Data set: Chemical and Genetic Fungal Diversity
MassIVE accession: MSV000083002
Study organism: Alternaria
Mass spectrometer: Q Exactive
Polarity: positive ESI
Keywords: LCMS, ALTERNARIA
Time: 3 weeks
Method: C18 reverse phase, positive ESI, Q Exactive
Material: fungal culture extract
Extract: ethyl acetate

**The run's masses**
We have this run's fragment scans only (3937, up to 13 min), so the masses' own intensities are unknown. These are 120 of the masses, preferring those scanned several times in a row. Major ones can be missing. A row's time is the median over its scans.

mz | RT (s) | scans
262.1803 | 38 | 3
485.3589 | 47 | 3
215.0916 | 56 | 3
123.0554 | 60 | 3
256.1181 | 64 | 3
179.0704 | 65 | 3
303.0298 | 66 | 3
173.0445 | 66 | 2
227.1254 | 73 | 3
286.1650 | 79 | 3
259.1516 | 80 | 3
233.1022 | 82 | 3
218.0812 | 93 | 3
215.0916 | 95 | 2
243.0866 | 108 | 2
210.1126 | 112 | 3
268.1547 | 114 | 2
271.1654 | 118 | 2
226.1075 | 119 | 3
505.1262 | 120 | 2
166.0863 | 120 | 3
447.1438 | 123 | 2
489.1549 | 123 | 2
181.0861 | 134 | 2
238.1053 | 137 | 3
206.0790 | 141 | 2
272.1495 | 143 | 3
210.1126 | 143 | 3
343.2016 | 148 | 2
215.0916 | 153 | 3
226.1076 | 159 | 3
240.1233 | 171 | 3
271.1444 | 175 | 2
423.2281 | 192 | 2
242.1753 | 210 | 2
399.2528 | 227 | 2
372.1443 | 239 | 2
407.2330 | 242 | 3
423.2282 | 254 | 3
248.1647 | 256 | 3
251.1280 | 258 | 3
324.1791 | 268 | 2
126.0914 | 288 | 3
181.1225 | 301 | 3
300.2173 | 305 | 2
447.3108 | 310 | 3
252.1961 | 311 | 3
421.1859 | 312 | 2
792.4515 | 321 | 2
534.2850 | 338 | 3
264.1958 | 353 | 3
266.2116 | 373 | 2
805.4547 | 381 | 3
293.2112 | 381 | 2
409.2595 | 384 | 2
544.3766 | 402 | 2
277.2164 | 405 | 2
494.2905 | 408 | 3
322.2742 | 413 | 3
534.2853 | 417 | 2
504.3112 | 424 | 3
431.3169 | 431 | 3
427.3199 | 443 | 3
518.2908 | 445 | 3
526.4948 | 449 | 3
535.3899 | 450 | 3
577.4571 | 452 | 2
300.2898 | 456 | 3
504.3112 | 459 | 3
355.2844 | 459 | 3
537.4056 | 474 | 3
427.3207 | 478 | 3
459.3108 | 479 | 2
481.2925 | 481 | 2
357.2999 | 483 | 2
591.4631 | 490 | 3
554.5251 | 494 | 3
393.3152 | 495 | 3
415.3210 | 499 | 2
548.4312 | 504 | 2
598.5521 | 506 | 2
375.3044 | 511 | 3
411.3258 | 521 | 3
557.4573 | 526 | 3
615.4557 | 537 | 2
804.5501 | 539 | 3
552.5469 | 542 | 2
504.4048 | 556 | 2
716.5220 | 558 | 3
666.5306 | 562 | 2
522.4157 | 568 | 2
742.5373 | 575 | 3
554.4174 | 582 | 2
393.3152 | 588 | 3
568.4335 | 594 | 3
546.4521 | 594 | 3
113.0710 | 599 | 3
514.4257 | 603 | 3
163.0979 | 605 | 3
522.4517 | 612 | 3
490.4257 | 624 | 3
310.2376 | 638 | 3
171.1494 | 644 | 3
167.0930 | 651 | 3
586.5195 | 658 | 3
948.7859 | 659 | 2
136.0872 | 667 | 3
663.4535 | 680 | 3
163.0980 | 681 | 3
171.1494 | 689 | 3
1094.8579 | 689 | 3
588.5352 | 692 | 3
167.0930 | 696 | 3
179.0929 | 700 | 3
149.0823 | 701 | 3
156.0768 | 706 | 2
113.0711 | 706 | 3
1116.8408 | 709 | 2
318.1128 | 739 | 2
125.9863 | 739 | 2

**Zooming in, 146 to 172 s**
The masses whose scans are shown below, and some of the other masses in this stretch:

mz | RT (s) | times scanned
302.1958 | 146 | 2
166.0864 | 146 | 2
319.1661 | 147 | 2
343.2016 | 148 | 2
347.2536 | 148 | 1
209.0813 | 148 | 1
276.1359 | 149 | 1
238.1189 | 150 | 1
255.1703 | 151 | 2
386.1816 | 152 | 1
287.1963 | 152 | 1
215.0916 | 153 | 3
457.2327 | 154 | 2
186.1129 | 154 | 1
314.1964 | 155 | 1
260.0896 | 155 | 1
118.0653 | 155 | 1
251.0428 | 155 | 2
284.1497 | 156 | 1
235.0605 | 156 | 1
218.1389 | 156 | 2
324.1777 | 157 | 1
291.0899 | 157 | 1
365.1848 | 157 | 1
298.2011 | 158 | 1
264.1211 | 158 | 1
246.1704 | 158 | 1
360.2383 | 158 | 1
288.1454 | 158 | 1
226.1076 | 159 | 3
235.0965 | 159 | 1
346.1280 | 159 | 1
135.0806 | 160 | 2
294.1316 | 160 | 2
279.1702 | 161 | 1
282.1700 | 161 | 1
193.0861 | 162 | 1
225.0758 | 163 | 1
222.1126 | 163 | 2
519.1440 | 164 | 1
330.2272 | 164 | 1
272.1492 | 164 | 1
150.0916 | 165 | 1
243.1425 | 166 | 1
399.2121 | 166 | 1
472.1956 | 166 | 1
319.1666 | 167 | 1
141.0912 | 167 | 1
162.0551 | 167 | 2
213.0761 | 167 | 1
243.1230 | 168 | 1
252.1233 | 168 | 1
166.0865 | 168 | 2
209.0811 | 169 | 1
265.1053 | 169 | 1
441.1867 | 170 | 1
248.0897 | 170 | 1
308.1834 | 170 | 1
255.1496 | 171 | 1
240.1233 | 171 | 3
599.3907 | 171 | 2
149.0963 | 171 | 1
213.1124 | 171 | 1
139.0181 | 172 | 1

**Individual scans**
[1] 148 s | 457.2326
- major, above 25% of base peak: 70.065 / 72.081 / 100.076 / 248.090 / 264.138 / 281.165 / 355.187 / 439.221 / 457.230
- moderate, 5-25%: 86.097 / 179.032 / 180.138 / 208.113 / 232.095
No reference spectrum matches. Formula: undetermined. Losses from the precursor: H2O to 439.221. Fragments with one fitting formula: 100.076 C5H10NO+, 86.097 C5H12N+, 72.081 C4H10N+, 70.065 C4H8N+. Possible markers: 86.097 (leucine or isoleucine immonium), 70.065 (proline immonium).

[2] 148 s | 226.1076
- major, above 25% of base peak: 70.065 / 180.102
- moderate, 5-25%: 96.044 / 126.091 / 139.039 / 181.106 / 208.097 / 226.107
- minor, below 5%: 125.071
C11H16NO4+; most likely C11H15NO4 as [M+H]+. No structure assigned. Confidence 0.94.
Peak assignments: m/z 70.065 C4H8N+ (C7H8O4 lost) | m/z 96.044 C5H6NO+ (C6H10O3 lost) | m/z 126.091 C7H12NO+ (C4H4O3 lost) | m/z 139.039 C7H7O3+ (C4H9NO lost) | m/z 180.102 C10H14NO2+ (CH2O2 lost) | m/z 208.097 C11H14NO3+ (H2O lost) | m/z 226.107 precursor

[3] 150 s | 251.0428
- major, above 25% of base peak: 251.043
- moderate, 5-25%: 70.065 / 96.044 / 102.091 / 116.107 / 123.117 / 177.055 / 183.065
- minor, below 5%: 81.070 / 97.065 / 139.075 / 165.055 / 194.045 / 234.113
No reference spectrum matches. Formula: undetermined. Fragments with one fitting formula: 102.091 C5H12NO+, 97.065 C6H9O+, 96.044 C5H6NO+, 70.065 C4H8N+. Possible markers: 70.065 (proline immonium).

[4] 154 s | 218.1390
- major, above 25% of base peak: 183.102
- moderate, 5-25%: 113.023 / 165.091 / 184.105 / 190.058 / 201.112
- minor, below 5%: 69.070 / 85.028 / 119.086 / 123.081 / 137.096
C10H20NO4+; most likely C10H16O4 as [M+NH4]+. No structure assigned. Confidence 0.97.
Peak assignments: m/z 113.023 C5H5O3+ | m/z 119.086 C9H11+ | m/z 165.091 C10H13O2+ (2 H2O + NH3 lost) | m/z 183.102 C10H15O3+ (H2O + NH3 lost) | m/z 201.112 C10H17O4+ (NH3 lost)

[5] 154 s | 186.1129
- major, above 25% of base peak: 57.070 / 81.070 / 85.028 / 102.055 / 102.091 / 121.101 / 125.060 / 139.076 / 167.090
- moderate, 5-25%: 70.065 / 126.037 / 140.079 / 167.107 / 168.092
C9H16NO3+; most likely C9H15NO3 as [M+H]+. No structure assigned. Confidence 0.79.
Structure candidates for C9H15NO3 [M+H]+, most likely first: CC(=O)CC(=O)NC(=O)CC(C)C (in silico) (7%) | 2-methyl-N-(3-oxobutanoyl)butanamide, CCC(C)C(=O)NC(=O)CC(C)=O (6%) | N-(3-oxobutanoyl)pentanamide, CCCCC(=O)NC(=O)CC(C)=O (4%) | other (83%)
Peak assignments: m/z 57.070 C4H9+ (C5H7NO3 lost) | m/z 70.065 C4H8N+ (C5H8O3 lost) | m/z 81.070 C6H9+ (C3H7NO3 lost) | m/z 85.028 C4H5O2+ (C5H11NO lost) | m/z 102.055 C4H8NO2+ (C5H8O lost) | m/z 102.091 C5H12NO+ (C4H4O2 lost) | m/z 125.060 C7H9O2+ (C2H7NO lost) | m/z 139.076 C8H11O2+ (CH5NO lost)

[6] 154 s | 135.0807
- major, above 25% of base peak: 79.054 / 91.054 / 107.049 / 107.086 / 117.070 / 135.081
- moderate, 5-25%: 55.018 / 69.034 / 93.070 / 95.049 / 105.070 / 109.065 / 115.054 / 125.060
Composition C9H11O+; not identified further. Confidence 1.00.
Peak assignments: m/z 55.018 C3H3O+ (C6H8 lost) | m/z 69.034 C4H5O+ (C5H6 lost) | m/z 79.054 C6H7+ (C3H4O lost) | m/z 91.054 C7H7+ (C2H4O lost) | m/z 93.070 C7H9+ (C2H2O lost) | m/z 95.049 C6H7O+ (C3H4 lost) | m/z 105.070 C8H9+ (CH2O lost) | m/z 107.049 C7H7O+ (C2H4 lost) | m/z 107.086 C8H11+ (CO lost) | m/z 109.065 C7H9O+ (C2H2 lost) | m/z 117.070 C9H9+ (H2O lost) | m/z 135.081 precursor

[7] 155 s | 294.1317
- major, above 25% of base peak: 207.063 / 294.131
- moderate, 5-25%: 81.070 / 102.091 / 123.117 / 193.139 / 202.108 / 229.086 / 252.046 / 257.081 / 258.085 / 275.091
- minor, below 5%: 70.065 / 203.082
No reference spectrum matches. Formula: undetermined. Fragments with one fitting formula: 123.117 C9H15+, 102.091 C5H12NO+, 81.070 C6H9+, 70.065 C4H8N+.

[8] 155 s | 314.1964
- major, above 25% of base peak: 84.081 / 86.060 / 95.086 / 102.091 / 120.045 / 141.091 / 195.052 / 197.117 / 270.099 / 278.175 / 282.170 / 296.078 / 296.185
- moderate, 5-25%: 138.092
C16H28NO5+; most likely C16H27NO5 as [M+H]+. No structure assigned. Confidence 0.80.
Peak assignments: m/z 84.081 C5H10N+ | m/z 86.060 C4H8NO+ | m/z 95.086 C7H11+ | m/z 102.091 C5H12NO+ | m/z 120.045 C7H6NO+ | m/z 138.092 C8H12NO+ (C8H16O4 lost) | m/z 141.091 C8H13O2+ (C8H15NO3 lost) | m/z 197.117 C11H17O3+ (C5H11NO2 lost) | m/z 278.175 C16H24NO3+ (2 H2O lost) | m/z 282.170 C15H24NO4+ (CH4O lost) | m/z 296.185 C16H26NO4+ (H2O lost)

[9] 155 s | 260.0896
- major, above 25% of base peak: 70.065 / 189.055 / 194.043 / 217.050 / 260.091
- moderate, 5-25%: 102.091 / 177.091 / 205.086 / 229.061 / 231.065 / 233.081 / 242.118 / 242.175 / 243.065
Ion formula probably C12H15NNaO4+. A better scan would help confirm this. Confidence 0.82.
Structure candidates for C12H15NO4 [M+Na]+, most likely first: Ethopabate, CCOc1cc(NC(C)=O)ccc1C(=O)OC (18%) | other (82%)
Peak assignments: m/z 70.065 C4H8N+ (C8H7NaO4 lost) | m/z 102.091 C5H12NO+ (C7H3NaO3 lost) | m/z 177.091 C11H13O2+ (CH2NNaO2 lost) | m/z 189.055 C11H9O3+ | m/z 194.043 C7H9NNaO4+ (C5H6 lost) | m/z 205.086 C12H13O3+ (H2NNaO lost) | m/z 260.091 precursor

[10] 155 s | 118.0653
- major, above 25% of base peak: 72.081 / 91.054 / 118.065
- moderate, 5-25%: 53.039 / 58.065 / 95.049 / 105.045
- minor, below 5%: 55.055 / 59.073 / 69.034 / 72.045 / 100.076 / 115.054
Composition C8H8N+; not identified further. Confidence 1.00.
Peak assignments: m/z 53.039 C4H5+ (C4H3N lost) | m/z 91.054 C7H7+ (HCN lost) | m/z 118.065 precursor

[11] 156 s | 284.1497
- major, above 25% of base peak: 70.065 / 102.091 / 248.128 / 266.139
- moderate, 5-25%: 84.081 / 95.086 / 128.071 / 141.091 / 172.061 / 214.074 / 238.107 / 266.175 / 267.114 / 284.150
Ion formula probably C14H22NO5+. Confidence 0.63.
Peak assignments: m/z 70.065 C4H8N+ | m/z 84.081 C5H10N+ | m/z 95.086 C7H11+ (C7H11NO5 lost) | m/z 102.091 C5H12NO+ (C9H10O4 lost) | m/z 128.071 C6H10NO2+ (C8H12O3 lost) | m/z 141.091 C8H13O2+ (C6H9NO3 lost) | m/z 172.061 C7H10NO4+ (C7H12O lost) | m/z 238.107 C12H16NO4+ (C2H6O lost) | m/z 248.128 C14H18NO3+ (2 H2O lost) | m/z 266.139 C14H20NO4+ (H2O lost) | m/z 284.150 precursor

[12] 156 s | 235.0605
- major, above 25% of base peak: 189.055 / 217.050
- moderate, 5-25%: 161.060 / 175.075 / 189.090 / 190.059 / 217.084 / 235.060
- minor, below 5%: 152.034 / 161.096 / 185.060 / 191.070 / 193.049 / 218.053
Composition C12H11O5+; not identified further. Confidence 1.00.
Peak assignments: m/z 161.060 C10H9O2+ (C2H2O3 lost) | m/z 189.055 C11H9O3+ (CH2O2 lost) | m/z 217.050 C12H9O4+ (H2O lost) | m/z 235.060 precursor

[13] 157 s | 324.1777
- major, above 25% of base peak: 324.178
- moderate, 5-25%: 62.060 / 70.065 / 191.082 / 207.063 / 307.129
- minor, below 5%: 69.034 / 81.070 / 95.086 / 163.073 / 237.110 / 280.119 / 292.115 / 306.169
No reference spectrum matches. Formula: undetermined. Fragments with one fitting formula: 95.086 C7H11+, 81.070 C6H9+, 70.065 C4H8N+, 69.034 C4H5O+, 62.060 C2H8NO+. Possible markers: 70.065 (proline immonium).

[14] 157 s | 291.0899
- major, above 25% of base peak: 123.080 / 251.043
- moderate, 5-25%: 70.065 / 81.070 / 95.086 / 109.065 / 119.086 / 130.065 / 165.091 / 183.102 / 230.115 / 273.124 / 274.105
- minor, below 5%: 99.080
C12H19O6S+; most likely C12H18O6S as [M+H]+. No structure assigned. A better scan would help confirm this. Confidence 0.77.
Peak assignments: m/z 81.070 C6H9+ | m/z 95.086 C7H11+ (C5H8O6S lost) | m/z 99.080 C6H11O+ (C6H8O5S lost) | m/z 109.065 C7H9O+ (C5H10O5S lost) | m/z 119.086 C9H11+ (C3H8O6S lost) | m/z 123.080 C8H11O+ (C4H8O5S lost) | m/z 165.091 C10H13O2+ (C2H6O4S lost) | m/z 183.102 C10H15O3+ (C2H4O3S lost)

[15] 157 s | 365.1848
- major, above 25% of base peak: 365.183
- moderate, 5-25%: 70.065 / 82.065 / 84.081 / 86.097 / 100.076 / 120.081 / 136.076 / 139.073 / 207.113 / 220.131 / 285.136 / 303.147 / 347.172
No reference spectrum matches. Formula: undetermined. Fragments with one fitting formula: 136.076 C8H10NO+, 120.081 C8H10N+, 100.076 C5H10NO+, 86.097 C5H12N+, 84.081 C5H10N+, 82.065 C5H8N+, 70.065 C4H8N+. Possible markers: 136.076 (tyrosine immonium), 120.081 (phenylalanine immonium), 86.097 (leucine or isoleucine immonium).

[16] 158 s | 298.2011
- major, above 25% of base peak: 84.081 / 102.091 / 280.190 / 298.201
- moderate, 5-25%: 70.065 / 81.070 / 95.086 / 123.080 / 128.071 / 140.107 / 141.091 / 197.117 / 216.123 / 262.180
C16H28NO4+; most likely C16H27NO4 as [M+H]+. No structure assigned. Confidence 0.97.
Peak assignments: m/z 70.065 C4H8N+ | m/z 81.070 C6H9+ | m/z 84.081 C5H10N+ | m/z 95.086 C7H11+ | m/z 102.091 C5H12NO+ (C11H16O3 lost) | m/z 123.080 C8H11O+ (C8H17NO3 lost) | m/z 128.071 C6H10NO2+ (C10H18O2 lost) | m/z 140.107 C8H14NO+ (C8H14O3 lost) | m/z 141.091 C8H13O2+ (C8H15NO2 lost) | m/z 197.117 C11H17O3+ (C5H11NO lost) | m/z 216.123 C10H18NO4+ (C6H10 lost) | m/z 262.180 C16H24NO2+ (2 H2O lost) | m/z 280.190 C16H26NO3+ (H2O lost) | m/z 298.201 precursor

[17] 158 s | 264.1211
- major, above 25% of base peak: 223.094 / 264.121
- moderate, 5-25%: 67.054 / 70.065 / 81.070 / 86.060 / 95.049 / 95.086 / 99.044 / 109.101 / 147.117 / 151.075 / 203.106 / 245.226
Ion formula probably C12H19NNaO4+. Another ion of the same compound would help confirm this. Confidence 0.89.
Peak assignments: m/z 67.054 C5H7+ (C7H12NNaO4 lost) | m/z 70.065 C4H8N+ (C8H11NaO4 lost) | m/z 81.070 C6H9+ (C6H10NNaO4 lost) | m/z 86.060 C4H8NO+ (C8H11NaO3 lost) | m/z 95.049 C6H7O+ (C6H12NNaO3 lost) | m/z 95.086 C7H11+ (C5H8NNaO4 lost) | m/z 99.044 C5H7O2+ (C7H12NNaO2 lost) | m/z 109.101 C8H13+ (C4H6NNaO4 lost) | m/z 147.117 C11H15+ (CH4NNaO4 lost) | m/z 151.075 C9H11O2+ (C3H8NNaO2 lost) | m/z 223.094 C10H16NaO4+ (C2H3N lost) | m/z 264.121 precursor

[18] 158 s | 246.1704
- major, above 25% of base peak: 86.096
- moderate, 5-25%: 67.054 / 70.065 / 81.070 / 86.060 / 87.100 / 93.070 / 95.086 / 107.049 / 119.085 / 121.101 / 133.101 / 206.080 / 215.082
Ion formula probably C12H24NO4+. Confidence 0.83. Class: Carboxylic acids and derivatives.
Peak assignments: m/z 67.054 C5H7+ (C7H17NO4 lost) | m/z 70.065 C4H8N+ (C8H16O4 lost) | m/z 81.070 C6H9+ (C6H15NO4 lost) | m/z 86.060 C4H8NO+ (C8H16O3 lost) | m/z 86.096 C5H12N+ (C7H12O4 lost) | m/z 93.070 C7H9+ | m/z 95.086 C7H11+ (C5H13NO4 lost) | m/z 107.049 C7H7O+ | m/z 119.085 C9H11+ | m/z 121.101 C9H13+ | m/z 133.101 C10H13+

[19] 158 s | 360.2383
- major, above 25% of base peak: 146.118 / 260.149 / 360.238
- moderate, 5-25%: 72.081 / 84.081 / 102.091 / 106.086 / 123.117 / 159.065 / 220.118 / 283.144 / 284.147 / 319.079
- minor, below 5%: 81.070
C18H34NO6+; most likely C18H33NO6 as [M+H]+. No structure assigned. Confidence 0.96.
Structure candidates for C18H33NO6 [M+H]+, most likely first: COC(=O)CCC(=O)OCCOCCN1C(C)(C)CC(O)CC1(C)C (in silico) (13%) | COC(=O)CCC(=O)OC1CC(C)(C)N(OCC(C)(C)O)C(C)(C)C1 (7%) | other (80%)
Peak assignments: m/z 72.081 C4H10N+ | m/z 81.070 C6H9+ | m/z 84.081 C5H10N+ | m/z 102.091 C5H12NO+ | m/z 106.086 C4H12NO2+ | m/z 123.117 C9H15+ | m/z 146.118 C7H16NO2+ | m/z 159.065 C7H11O4+ | m/z 220.118 C9H18NO5+ (C9H16O lost) | m/z 260.149 C12H22NO5+ (C6H12O lost) | m/z 360.238 precursor

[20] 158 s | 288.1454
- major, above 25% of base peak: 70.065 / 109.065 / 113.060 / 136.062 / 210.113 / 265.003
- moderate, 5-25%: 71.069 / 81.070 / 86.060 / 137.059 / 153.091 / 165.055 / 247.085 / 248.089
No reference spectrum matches. Candidate ion formulas, none certain: C14H18N5O2+ 0.42. Fragments with one fitting formula: 153.091 C9H13O2+, 136.062 C5H6N5+, 113.060 C6H9O2+, 109.065 C7H9O+, 86.060 C4H8NO+, 81.070 C6H9+, 70.065 C4H8N+. Possible markers: 136.062 (protonated adenine), 70.065 (proline immonium).

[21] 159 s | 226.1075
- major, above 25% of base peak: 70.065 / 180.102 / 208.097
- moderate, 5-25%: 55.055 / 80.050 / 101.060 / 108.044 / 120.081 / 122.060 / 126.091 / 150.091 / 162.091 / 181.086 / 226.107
C11H16NO4+; most likely C11H15NO4 as [M+H]+. No structure assigned. Confidence 0.96.
Structure candidates for C11H15NO4 [M+H]+, most likely first: 5-[2-formyl-5-(hydroxymethyl)pyrrol-1-yl]pentanoic acid, O=Cc1ccc(CO)n1CCCCC(=O)O (in silico) (11%) | other (89%)
Peak assignments: m/z 55.055 C4H7+ (C7H9NO4 lost) | m/z 70.065 C4H8N+ (C7H8O4 lost) | m/z 80.050 C5H6N+ (C6H10O4 lost) | m/z 101.060 C5H9O2+ (C6H7NO2 lost) | m/z 108.044 C6H6NO+ (C5H10O3 lost) | m/z 120.081 C8H10N+ (C3H6O4 lost) | m/z 122.060 C7H8NO+ (C4H8O3 lost) | m/z 126.091 C7H12NO+ (C4H4O3 lost) | m/z 150.091 C9H12NO+ (C2H4O3 lost) | m/z 162.091 C10H12NO+ (CH2O2 + H2O lost) | m/z 180.102 C10H14NO2+ (CH2O2 lost) | m/z 181.086 C10H13O3+ (CH3NO lost) | m/z 208.097 C11H14NO3+ (H2O lost) | m/z 226.107 precursor

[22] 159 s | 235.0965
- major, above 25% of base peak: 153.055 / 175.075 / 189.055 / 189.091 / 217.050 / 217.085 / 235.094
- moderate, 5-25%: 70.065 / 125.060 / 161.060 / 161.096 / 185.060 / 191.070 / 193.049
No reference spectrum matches. Formula: undetermined. Losses from the precursor: H2O to 217.085, CH2O2 to 189.091, C2H6O to 189.055, C2H4O2 to 175.075. Fragments with one fitting formula: 153.055 C8H9O3+, 125.060 C7H9O2+, 70.065 C4H8N+.

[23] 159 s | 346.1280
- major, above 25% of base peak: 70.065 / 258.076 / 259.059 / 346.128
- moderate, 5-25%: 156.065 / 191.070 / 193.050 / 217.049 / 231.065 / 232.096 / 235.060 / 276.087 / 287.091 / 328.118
C18H20NO6+; most likely C18H19NO6 as [M+H]+. No structure assigned. Confidence 0.85.
Peak assignments: m/z 70.065 C4H8N+ | m/z 156.065 C7H10NO3+ (C11H10O3 lost) | m/z 191.070 C11H11O3+ (C7H9NO3 lost) | m/z 193.050 C10H9O4+ (C8H11NO2 lost) | m/z 217.049 C12H9O4+ (C6H11NO2 lost) | m/z 231.065 C13H11O4+ (C5H9NO2 lost) | m/z 232.096 C13H14NO3+ (C5H6O3 lost) | m/z 235.060 C12H11O5+ (C6H9NO lost) | m/z 258.076 C14H12NO4+ (C4H8O2 lost) | m/z 259.059 C14H11O5+ (C4H9NO lost) | m/z 276.087 C14H14NO5+ (C4H6O lost) | m/z 287.091 C16H15O5+ (C2H5NO lost) | m/z 328.118 C18H18NO5+ (H2O lost) | m/z 346.128 precursor

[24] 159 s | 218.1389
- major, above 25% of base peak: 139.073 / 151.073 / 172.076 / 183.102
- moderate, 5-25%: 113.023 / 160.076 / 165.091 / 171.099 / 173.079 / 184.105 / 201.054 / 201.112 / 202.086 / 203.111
Composition C10H20NO4+; not identified further. Much of the strong signal is not assigned to this ion.

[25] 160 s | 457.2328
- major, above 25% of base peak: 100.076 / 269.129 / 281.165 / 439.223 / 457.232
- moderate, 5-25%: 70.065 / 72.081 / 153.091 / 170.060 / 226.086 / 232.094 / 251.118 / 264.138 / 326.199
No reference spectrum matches. Candidate ion formulas, none certain: C25H33N2O6+ 0.69. Top candidate: [M+H]+ of C25H32N2O6. Under C25H33N2O6+: assigned ions: 439.223 C25H31N2O5+, 281.165 C18H21N2O+, 269.129 C16H17N2O2+, 264.138 C18H18NO+, 251.118 C16H15N2O+, 226.086 C14H12NO2+, 170.060 C11H8NO+, 153.091 C9H13O2+, 100.076 C5H10NO+, 72.081 C4H10N+, 70.065 C4H8N+. Losses from the precursor: H2O to 439.223.

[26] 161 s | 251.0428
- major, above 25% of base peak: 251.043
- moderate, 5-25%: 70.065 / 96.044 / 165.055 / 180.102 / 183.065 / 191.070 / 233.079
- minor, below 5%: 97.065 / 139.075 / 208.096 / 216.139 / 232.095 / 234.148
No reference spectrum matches. Formula: undetermined. Fragments with one fitting formula: 97.065 C6H9O+, 96.044 C5H6NO+, 70.065 C4H8N+. Possible markers: 70.065 (proline immonium).

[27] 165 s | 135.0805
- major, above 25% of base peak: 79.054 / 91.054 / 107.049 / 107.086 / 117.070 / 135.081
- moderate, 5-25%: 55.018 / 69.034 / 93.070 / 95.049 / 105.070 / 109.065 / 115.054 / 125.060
Composition C9H11O+; not identified further. Confidence 1.00.
Peak assignments: m/z 55.018 C3H3O+ (C6H8 lost) | m/z 69.034 C4H5O+ (C5H6 lost) | m/z 79.054 C6H7+ (C3H4O lost) | m/z 91.054 C7H7+ (C2H4O lost) | m/z 93.070 C7H9+ (C2H2O lost) | m/z 95.049 C6H7O+ (C3H4 lost) | m/z 105.070 C8H9+ (CH2O lost) | m/z 107.049 C7H7O+ (C2H4 lost) | m/z 107.086 C8H11+ (CO lost) | m/z 109.065 C7H9O+ (C2H2 lost) | m/z 117.070 C9H9+ (H2O lost) | m/z 135.081 precursor

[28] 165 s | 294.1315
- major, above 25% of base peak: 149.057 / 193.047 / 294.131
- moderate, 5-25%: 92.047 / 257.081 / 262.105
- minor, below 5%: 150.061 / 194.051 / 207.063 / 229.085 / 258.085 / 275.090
C13H21NNaO5+; most likely C13H21NO5 as [M+Na]+. No structure assigned. Another ion of the same compound would help confirm this. Confidence 0.86.
Peak assignments: m/z 92.047 C4H7NNa+ | m/z 149.057 C7H10NaO2+ (C6H11NO3 lost) | m/z 193.047 C8H10NaO4+ (C5H11NO lost) | m/z 207.063 C9H12NaO4+ (C4H9NO lost) | m/z 262.105 C12H17NNaO4+ (CH4O lost) | m/z 294.131 precursor

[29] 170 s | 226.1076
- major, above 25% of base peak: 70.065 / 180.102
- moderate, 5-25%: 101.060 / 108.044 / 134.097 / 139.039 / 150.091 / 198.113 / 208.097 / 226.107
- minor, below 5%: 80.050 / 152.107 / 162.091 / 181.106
Composition C11H16NO4+; not identified further. Confidence 1.00.
Peak assignments: m/z 70.065 C4H8N+ (C7H8O4 lost) | m/z 101.060 C5H9O2+ (C6H7NO2 lost) | m/z 108.044 C6H6NO+ (C5H10O3 lost) | m/z 134.097 C9H12N+ (C2H4O4 lost) | m/z 139.039 C7H7O3+ (C4H9NO lost) | m/z 150.091 C9H12NO+ (C2H4O3 lost) | m/z 152.107 C9H14NO+ (C2H2O3 lost) | m/z 180.102 C10H14NO2+ (CH2O2 lost) | m/z 198.113 C10H16NO3+ (CO lost) | m/z 208.097 C11H14NO3+ (H2O lost) | m/z 226.107 precursor

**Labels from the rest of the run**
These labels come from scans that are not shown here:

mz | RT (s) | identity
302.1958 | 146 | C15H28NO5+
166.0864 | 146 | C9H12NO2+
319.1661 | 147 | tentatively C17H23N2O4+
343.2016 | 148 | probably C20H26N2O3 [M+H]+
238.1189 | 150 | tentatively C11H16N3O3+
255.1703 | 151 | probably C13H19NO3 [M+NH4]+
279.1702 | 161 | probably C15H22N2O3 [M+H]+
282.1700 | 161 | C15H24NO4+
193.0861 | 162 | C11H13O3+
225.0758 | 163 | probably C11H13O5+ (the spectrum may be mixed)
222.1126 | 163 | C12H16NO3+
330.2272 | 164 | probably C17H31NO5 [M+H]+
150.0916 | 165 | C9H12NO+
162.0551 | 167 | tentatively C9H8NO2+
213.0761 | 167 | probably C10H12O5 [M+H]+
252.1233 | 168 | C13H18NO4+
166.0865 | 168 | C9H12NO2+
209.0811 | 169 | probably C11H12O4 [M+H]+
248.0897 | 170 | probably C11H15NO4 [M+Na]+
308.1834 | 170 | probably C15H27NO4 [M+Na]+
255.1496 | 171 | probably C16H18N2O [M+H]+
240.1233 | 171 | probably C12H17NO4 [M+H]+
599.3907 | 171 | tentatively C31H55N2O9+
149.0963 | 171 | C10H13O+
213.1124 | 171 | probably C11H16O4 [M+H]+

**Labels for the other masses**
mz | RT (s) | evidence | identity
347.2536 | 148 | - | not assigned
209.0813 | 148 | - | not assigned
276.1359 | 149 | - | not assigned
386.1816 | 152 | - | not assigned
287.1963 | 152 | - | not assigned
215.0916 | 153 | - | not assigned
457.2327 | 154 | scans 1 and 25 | not assigned
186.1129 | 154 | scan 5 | probably C9H15NO3 [M+H]+
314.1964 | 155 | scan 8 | probably C16H27NO5 [M+H]+
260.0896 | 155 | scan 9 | tentatively C12H15NNaO4+
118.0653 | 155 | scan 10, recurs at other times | C8H8N+ (perhaps background, or a peak's tail)
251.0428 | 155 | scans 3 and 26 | not assigned
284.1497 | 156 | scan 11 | tentatively C14H22NO5+
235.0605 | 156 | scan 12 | C12H11O5+
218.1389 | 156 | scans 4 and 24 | probably C10H16O4 [M+NH4]+
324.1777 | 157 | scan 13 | not assigned
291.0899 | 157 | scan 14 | probably C12H18O6S [M+H]+
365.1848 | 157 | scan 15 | not assigned
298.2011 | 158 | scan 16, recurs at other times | probably C16H27NO4 [M+H]+ (perhaps background, or a peak's tail)
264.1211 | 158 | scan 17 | tentatively C12H19NNaO4+
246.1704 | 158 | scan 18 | tentatively C12H24NO4+
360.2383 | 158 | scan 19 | probably C18H33NO6 [M+H]+
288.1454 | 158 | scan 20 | not assigned
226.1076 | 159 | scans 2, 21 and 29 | probably C11H15NO4 [M+H]+
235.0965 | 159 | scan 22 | not assigned
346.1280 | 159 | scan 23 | probably C18H19NO6 [M+H]+
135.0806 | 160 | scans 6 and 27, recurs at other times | C9H11O+ (perhaps background, or a peak's tail)
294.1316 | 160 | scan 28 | probably C13H21NO5 [M+Na]+
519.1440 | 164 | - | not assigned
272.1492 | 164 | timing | probably [M+H]+ of the molecule that gives 294.1316 (C13H21NO5)
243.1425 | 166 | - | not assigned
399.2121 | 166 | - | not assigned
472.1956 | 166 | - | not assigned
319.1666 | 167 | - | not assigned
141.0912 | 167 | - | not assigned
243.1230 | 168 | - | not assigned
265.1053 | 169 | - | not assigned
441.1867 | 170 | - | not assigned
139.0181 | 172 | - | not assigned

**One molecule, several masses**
- At 160 s, 2 masses probably come from one molecule, C13H21NO5: 294.1316 [M+Na]+ and 272.1492 [M+H]+.